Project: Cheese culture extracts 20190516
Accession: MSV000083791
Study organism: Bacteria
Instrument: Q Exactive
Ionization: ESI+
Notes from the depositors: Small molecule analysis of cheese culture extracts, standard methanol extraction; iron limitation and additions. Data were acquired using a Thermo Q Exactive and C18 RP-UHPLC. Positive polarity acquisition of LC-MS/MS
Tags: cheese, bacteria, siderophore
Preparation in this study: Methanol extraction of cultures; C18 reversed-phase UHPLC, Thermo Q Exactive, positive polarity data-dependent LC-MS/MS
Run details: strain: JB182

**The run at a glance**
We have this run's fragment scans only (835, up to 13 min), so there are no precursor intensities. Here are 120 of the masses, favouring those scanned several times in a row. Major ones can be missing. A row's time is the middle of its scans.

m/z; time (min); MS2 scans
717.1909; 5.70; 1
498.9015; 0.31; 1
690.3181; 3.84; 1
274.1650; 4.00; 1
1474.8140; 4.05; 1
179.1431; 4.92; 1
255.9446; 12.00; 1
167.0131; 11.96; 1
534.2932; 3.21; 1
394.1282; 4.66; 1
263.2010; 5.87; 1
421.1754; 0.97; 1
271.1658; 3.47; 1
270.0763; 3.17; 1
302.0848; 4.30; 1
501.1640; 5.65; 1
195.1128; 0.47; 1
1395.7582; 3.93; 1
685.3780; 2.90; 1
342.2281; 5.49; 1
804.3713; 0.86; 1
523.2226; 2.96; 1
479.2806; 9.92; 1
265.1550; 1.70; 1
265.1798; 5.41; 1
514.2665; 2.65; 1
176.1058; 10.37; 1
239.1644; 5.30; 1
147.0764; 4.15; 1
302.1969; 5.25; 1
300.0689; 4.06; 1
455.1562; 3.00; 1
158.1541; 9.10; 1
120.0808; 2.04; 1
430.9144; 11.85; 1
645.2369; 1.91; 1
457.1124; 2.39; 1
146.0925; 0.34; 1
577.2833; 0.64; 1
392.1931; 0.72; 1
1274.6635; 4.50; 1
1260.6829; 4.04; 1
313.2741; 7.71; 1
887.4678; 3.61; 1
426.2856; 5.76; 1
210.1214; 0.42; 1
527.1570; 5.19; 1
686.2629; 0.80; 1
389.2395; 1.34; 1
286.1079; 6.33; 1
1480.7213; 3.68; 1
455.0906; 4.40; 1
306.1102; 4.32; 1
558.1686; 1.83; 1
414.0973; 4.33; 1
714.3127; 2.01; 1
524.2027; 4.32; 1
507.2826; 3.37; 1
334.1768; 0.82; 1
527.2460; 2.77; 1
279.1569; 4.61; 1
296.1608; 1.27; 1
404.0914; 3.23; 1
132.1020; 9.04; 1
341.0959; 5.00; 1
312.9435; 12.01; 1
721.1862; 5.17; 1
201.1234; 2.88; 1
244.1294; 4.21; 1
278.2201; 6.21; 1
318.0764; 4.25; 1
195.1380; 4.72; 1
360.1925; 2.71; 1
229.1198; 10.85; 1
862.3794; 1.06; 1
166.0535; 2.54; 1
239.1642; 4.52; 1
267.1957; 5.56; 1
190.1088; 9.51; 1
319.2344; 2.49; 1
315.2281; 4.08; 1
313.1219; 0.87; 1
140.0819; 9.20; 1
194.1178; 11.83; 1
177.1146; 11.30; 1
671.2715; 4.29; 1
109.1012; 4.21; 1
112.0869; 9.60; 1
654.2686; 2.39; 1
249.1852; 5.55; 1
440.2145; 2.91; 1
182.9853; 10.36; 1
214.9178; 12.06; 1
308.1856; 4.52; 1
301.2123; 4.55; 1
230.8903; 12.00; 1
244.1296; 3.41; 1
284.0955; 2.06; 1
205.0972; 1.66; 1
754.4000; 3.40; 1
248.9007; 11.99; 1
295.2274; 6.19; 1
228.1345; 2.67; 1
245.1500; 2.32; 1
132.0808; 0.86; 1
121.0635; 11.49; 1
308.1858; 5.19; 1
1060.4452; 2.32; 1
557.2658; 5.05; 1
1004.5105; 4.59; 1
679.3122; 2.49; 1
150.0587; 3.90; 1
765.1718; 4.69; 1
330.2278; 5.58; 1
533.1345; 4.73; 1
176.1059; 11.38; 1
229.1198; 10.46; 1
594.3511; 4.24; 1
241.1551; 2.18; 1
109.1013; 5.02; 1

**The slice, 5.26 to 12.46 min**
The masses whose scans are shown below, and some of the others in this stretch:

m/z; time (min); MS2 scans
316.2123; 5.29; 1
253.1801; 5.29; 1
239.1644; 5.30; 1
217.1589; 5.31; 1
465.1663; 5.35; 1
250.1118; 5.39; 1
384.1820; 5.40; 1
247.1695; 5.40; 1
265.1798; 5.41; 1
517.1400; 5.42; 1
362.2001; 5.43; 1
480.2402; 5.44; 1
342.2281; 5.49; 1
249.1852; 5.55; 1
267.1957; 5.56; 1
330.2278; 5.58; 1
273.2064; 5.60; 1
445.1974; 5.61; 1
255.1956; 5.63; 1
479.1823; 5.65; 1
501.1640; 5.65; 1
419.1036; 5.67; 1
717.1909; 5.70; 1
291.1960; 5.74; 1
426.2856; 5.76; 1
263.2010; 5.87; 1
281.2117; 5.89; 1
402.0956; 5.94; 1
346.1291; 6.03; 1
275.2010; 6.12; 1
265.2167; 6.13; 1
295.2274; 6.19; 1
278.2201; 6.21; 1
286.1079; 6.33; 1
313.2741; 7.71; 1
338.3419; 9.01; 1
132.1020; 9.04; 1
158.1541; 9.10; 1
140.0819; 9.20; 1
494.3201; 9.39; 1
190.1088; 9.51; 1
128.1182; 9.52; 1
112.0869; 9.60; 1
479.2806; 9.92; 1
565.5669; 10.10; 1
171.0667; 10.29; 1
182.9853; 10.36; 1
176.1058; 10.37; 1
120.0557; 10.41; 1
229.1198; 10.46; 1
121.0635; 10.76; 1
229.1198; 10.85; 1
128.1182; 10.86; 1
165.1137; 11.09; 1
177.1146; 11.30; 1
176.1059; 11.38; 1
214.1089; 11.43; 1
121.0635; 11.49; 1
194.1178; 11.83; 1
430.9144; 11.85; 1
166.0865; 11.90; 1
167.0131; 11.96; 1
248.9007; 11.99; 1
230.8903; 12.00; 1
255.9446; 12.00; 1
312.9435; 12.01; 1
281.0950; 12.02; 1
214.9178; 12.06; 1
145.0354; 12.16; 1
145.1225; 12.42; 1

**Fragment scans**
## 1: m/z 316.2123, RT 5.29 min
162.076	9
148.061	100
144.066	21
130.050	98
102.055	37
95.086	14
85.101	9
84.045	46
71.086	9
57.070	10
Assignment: [M+H]+ of Glu-C11:0 (C16H29NO5); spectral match. CCCCCCCCCCC(=O)NC(CCC(=O)O)C(=O)O Chain, branch and double-bond positions are not determined.
Annotated peaks:
57.070 C4H9+
71.086 C5H11+
84.045 C4H6NO+
85.101 C6H13+
95.086 C7H11+
102.055 C4H8NO2+
130.050 C5H8NO3+
148.061 C5H10NO4+

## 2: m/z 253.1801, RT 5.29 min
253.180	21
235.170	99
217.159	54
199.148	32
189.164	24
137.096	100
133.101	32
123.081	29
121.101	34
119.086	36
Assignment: Composition C15H25O3+; not identified further. (p = 0.99).
Annotated peaks:
119.086 C9H11+
121.101 C9H13+
123.081 C8H11O+
133.101 C10H13+
137.096 C9H13O+
189.164 C14H21+
199.148 C15H19+
217.159 C15H21O+
235.170 C15H23O2+
253.180 C15H25O3+ (precursor)
Ranked candidates for C15H24O3 [M+H]+:
3-Methyl-5-propyl-2-furanheptanoic acid, CCCc1cc(C)c(CCCCCCC(=O)O)o1 0.25
8-[(1R,5R)-5-ethyl-4-oxocyclopent-2-en-1-yl]octanoic acid, CCC1C(=O)C=CC1CCCCCCCC(=O)O 0.03
9-(3,5-dimethylfuran-2-yl)-nonanoic acid, Cc1cc(C)c(CCCCCCCCC(=O)O)o1 0.03
none of these 0.69

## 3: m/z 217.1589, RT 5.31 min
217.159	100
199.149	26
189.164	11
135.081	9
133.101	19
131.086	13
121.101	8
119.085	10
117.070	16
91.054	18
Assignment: Formula only (level 4): ion C15H21O+; adduct uncertain.
Annotated peaks:
91.054 C7H7+
117.070 C9H9+
119.085 C9H11+
121.101 C9H13+
131.086 C10H11+
133.101 C10H13+
135.081 C9H11O+
189.164 C14H21+
199.149 C15H19+
217.159 C15H21O+ (precursor)

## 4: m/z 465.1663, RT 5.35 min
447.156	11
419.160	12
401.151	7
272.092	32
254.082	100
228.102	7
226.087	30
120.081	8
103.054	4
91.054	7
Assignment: Ion C25H25N2O7+, likely [M+H]+ of C25H24N2O7; structure open. (p = 0.87).
Annotated peaks:
91.054 C7H7+
103.054 C8H7+
120.081 C8H10N+
226.087 C14H12NO2+
228.102 C14H14NO2+
254.082 C15H12NO3+
272.092 C15H14NO4+
401.151 C24H21N2O4+
419.160 C24H23N2O5+
447.156 C25H23N2O6+

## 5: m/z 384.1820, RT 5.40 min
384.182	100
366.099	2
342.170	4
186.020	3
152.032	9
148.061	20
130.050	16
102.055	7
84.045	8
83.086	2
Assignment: Ion C17H31NNaO5S+, likely [M+Na]+ of C17H31NO5S; structure open. This ion alone may not settle the call. (p = 0.92).
Annotated peaks:
83.086 C6H11+
84.045 C4H6NO+
102.055 C4H8NO2+
130.050 C5H8NO3+
148.061 C5H10NO4+
152.032 C5H7NNaO3+
384.182 C17H31NNaO5S+ (precursor)

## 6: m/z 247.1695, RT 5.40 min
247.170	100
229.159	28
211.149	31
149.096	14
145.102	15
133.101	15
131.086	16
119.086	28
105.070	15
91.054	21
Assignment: The ion is best explained as C16H23O2+.
Annotated peaks:
91.054 C7H7+
105.070 C8H9+
119.086 C9H11+
131.086 C10H11+
133.101 C10H13+
145.102 C11H13+
149.096 C10H13O+
211.149 C16H19+
229.159 C16H21O+
247.170 C16H23O2+ (precursor)

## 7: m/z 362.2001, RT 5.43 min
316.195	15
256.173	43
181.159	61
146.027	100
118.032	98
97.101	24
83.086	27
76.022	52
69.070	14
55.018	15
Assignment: Elutes with scan 5, and the two masses fit one molecule, C17H31NO5S, as [M+Na]+ there and [M+H]+ here. That would make the ion C17H32NO5S+.
Annotated peaks:
55.018 C3H3O+
69.070 C5H9+
76.022 C2H6NS+
83.086 C6H11+
97.101 C7H13+
118.032 C4H8NOS+
146.027 C5H8NO2S+
181.159 C12H21O+
256.173 C14H26NOS+
316.195 C16H30NO3S+
Ranked candidates for C17H31NO5S [M+H]+:
CCCCCCCCCC(CC(=O)O)SCC(NC(C)=O)C(=O)O (in silico) 0.11
CCCCCCCCCC(O)CC(=O)SCC(NC(C)=O)C(=O)O (in silico) 0.07
none of these 0.82

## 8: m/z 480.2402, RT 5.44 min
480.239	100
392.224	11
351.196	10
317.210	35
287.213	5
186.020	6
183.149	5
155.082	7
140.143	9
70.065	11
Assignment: Low-mass fragments fit 155.082 C7H11N2O2+, 140.143 C9H18N+, 70.065 C4H8N+. Commonly read as 70.065 (proline immonium), though other structures fit. No formula scored well. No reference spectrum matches.

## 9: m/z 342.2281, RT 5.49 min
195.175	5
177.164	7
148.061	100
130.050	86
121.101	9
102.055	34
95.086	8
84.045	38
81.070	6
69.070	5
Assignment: Composition C18H32NO5+; not identified further. (p = 1.00).
Annotated peaks:
69.070 C5H9+
81.070 C6H9+
84.045 C4H6NO+
95.086 C7H11+
102.055 C4H8NO2+
121.101 C9H13+
130.050 C5H8NO3+
148.061 C5H10NO4+
177.164 C13H21+
195.175 C13H23O+

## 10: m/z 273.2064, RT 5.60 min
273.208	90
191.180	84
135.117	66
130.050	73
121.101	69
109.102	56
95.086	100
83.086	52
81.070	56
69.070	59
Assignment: Low-mass fragments fit 109.102 C8H13+, 95.086 C7H11+, 83.086 C6H11+, 81.070 C6H9+, 69.070 C5H9+. No formula scored well. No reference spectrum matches.

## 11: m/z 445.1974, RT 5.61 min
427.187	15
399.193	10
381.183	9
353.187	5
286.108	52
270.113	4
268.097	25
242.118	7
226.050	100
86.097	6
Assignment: Ion C23H29N2O7+, likely [M+H]+ of C23H28N2O7; structure open. (p = 0.88).
Annotated peaks:
86.097 C5H12N+
226.050 C13H8NO3+
242.118 C15H16NO2+
268.097 C16H14NO3+
286.108 C16H16NO4+
353.187 C21H25N2O3+
381.183 C22H25N2O4+
399.193 C22H27N2O5+
427.187 C23H27N2O6+

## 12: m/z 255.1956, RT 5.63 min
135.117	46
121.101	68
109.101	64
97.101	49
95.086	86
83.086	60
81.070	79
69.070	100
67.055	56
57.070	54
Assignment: Composition C15H27O3+; not identified further. (p = 1.00).
Annotated peaks:
57.070 C4H9+
67.055 C5H7+
69.070 C5H9+
81.070 C6H9+
83.086 C6H11+
95.086 C7H11+
97.101 C7H13+
109.101 C8H13+
121.101 C9H13+
135.117 C10H15+

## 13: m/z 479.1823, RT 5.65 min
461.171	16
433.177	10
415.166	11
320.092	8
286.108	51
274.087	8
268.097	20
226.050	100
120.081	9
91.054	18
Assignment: Ion C26H27N2O7+, likely [M+H]+ of C26H26N2O7; structure open. (p = 0.87).
Annotated peaks:
91.054 C7H7+
120.081 C8H10N+
226.050 C13H8NO3+
268.097 C16H14NO3+
274.087 C18H12NO2+
286.108 C16H16NO4+
320.092 C19H14NO4+
415.166 C25H23N2O4+
433.177 C25H25N2O5+
461.171 C26H25N2O6+

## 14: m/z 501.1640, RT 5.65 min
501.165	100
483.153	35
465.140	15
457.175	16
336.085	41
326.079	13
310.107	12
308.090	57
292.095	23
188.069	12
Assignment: Comes out with scan 13, and the two masses fit one molecule, C26H26N2O7, as [M+H]+ there and [M+Na]+ here. That would make the ion C26H26N2NaO7+.
Annotated peaks:
188.069 C9H11NNaO2+
292.095 C16H15NNaO3+
308.090 C16H15NNaO4+
310.107 C18H16NO4+
326.079 C19H13NNaO3+
336.085 C17H15NNaO5+
457.175 C25H26N2NaO5+
483.153 C26H24N2NaO6+
501.165 C26H26N2NaO7+ (precursor)

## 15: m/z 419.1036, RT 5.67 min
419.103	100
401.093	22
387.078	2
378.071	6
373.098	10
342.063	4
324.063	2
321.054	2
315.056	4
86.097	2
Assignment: Mass differences fit H2O to 401.093, CH2O2 to 373.098. Low-mass fragments fit 86.097 C5H12N+. No formula scored well. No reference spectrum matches.

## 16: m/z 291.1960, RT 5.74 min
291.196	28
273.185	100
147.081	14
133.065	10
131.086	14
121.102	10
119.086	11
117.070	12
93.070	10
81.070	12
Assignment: Level 3: related to the [M+H-H2O]+ ion of Prostaglandin A1, CCCCCC(O)C=CC1C=CC(=O)C1CCCCCCC(=O)O, with -C2H4 (-28.0313 Da). That gives C18H27O3+. The formula is firmer than the structure.
Annotated peaks:
81.070 C6H9+
93.070 C7H9+
117.070 C9H9+
119.086 C9H11+
131.086 C10H11+
133.065 C9H9O+
147.081 C10H11O+
273.185 C18H25O2+
291.196 C18H27O3+ (precursor)

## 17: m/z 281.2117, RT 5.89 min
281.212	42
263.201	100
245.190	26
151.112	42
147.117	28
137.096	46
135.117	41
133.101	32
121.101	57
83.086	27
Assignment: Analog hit: FA 18:2;O3 | [M+H-2H2O]+ | delta -12.0000 | -C. That gives C17H29O3+. The formula is firmer than the structure.
Annotated peaks:
83.086 C6H11+
121.101 C9H13+
133.101 C10H13+
135.117 C10H15+
137.096 C9H13O+
147.117 C11H15+
151.112 C10H15O+
245.190 C17H25O+
263.201 C17H27O2+
281.212 C17H29O3+ (precursor)

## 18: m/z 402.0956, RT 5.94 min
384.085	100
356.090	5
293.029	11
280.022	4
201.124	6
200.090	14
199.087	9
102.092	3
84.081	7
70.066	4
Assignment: Mass differences fit H2O to 384.085. Low-mass fragments fit 84.081 C5H10N+. No formula scored well. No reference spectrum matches.

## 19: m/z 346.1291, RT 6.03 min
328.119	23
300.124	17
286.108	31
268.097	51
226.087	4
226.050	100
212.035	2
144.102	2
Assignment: Ion C18H20NO6+, likely [M+H]+ of C18H19NO6; structure open. (p = 0.95).
Annotated peaks:
226.050 C13H8NO3+
268.097 C16H14NO3+
286.108 C16H16NO4+
300.124 C17H18NO4+
328.119 C18H18NO5+
Ranked candidates for C18H19NO6 [M+H]+:
CCCCN1C(=O)C(=O)C2=C(C)OC3(O)c4ccccc4C(O)(O)C213 0.37
none of these 0.63

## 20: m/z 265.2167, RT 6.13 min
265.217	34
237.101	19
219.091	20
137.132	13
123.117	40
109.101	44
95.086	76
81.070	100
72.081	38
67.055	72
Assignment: Composition C17H29O2+; not identified further. (p = 1.00). Likely class: Fatty Acyls.
Annotated peaks:
67.055 C5H7+
81.070 C6H9+
95.086 C7H11+
109.101 C8H13+
123.117 C9H15+
137.132 C10H17+
265.217 C17H29O2+ (precursor)

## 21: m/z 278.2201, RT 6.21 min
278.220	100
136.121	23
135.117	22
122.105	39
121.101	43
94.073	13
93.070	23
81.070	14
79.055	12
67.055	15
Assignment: A weak lead: FA 18:3;O, C18H30O3, [M+H-H2O]+. What was isolated is the M+1 isotope of that ion. (p = 0.67)

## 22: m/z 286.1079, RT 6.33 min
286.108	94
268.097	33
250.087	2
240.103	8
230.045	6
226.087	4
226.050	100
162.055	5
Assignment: Ion C16H16NO4+, likely [M+H]+ of C16H15NO4; structure open. (p = 0.78).
Annotated peaks:
162.055 C9H8NO2+
226.050 C13H8NO3+
230.045 C12H8NO4+
240.103 C15H14NO2+
268.097 C16H14NO3+
286.108 C16H16NO4+ (precursor)

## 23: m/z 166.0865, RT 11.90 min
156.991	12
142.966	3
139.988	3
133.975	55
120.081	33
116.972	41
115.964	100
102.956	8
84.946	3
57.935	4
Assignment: Tentative composition C9H12NO2+. This spectrum alone may not be enough to confirm it. Some main peaks are unassigned, so the spectrum may be mixed.

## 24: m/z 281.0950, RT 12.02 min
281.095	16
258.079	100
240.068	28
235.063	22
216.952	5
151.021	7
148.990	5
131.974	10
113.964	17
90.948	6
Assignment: Likely iron adduct ion: FeC12H21N2O2+. (p = 0.77)

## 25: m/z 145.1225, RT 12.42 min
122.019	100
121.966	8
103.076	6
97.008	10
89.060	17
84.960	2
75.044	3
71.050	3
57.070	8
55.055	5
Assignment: Ion C8H17O2+, likely [M+H]+ of C8H16O2; structure open. Some main peaks are unassigned, so the spectrum may be mixed.

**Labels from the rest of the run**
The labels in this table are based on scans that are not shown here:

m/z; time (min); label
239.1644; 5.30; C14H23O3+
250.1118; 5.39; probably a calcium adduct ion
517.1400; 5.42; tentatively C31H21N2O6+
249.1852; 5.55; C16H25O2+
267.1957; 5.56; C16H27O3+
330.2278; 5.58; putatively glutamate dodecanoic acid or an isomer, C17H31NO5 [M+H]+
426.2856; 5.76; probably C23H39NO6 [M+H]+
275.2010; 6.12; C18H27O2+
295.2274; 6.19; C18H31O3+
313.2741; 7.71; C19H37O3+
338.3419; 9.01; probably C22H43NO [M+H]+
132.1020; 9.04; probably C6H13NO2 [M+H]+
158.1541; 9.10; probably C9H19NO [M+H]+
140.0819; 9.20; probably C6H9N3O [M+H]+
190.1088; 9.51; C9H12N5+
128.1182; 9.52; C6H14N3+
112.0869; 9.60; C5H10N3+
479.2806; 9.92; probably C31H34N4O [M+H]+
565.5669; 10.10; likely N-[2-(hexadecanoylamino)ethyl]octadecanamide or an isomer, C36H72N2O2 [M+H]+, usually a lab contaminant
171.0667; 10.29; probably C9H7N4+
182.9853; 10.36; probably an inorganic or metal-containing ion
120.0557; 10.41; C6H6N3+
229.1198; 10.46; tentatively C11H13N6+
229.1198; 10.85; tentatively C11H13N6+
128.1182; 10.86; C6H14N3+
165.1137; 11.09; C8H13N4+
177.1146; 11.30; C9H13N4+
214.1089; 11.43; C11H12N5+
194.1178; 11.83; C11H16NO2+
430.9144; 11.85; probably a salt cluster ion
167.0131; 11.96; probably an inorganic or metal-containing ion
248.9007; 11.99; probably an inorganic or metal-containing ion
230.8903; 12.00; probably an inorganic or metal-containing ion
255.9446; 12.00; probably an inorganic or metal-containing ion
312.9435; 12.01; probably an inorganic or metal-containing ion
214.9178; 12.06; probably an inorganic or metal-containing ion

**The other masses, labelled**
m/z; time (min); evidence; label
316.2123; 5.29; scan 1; putatively Glu-C11:0 or an isomer, C16H29NO5 [M+H]+
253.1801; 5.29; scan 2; C15H25O3+
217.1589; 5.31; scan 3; C15H21O+
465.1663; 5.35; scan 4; probably C25H24N2O7 [M+H]+
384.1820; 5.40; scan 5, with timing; probably [M+Na]+ of the molecule that gives 362.2001 (C17H31NO5S)
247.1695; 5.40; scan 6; C16H23O2+
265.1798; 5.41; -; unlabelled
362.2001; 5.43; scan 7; probably C17H31NO5S [M+H]+
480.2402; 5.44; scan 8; unlabelled
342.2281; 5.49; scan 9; C18H32NO5+
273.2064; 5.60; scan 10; unlabelled
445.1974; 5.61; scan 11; probably C23H28N2O7 [M+H]+
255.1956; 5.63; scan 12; C15H27O3+
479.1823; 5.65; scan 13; probably C26H26N2O7 [M+H]+
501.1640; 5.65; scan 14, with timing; probably [M+Na]+ of the molecule that gives 479.1823 (C26H26N2O7)
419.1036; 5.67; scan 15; unlabelled
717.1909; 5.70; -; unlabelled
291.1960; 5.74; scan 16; C18H27O3+
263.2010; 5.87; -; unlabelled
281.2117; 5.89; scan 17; C17H29O3+
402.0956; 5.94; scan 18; unlabelled
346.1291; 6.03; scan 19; probably C18H19NO6 [M+H]+
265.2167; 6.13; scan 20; C17H29O2+
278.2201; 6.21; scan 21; perhaps an isotope peak of C18H29O2+
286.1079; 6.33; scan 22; probably C16H15NO4 [M+H]+
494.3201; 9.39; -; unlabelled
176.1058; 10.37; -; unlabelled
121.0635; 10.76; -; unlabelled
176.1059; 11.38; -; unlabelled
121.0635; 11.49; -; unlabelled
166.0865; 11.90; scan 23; tentatively C9H12NO2+ (the spectrum may be mixed)
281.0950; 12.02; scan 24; probably an iron adduct ion
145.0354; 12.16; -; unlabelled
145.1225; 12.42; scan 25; probably C8H16O2 [M+H]+ (the spectrum may be mixed)

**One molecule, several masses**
- At 5.43 min, 2 masses probably come from one molecule, C17H31NO5S: 362.2001 [M+H]+ and 384.1820 [M+Na]+.
- At 5.65 min, 2 masses probably come from one molecule, C26H26N2O7: 479.1823 [M+H]+ and 501.1640 [M+Na]+.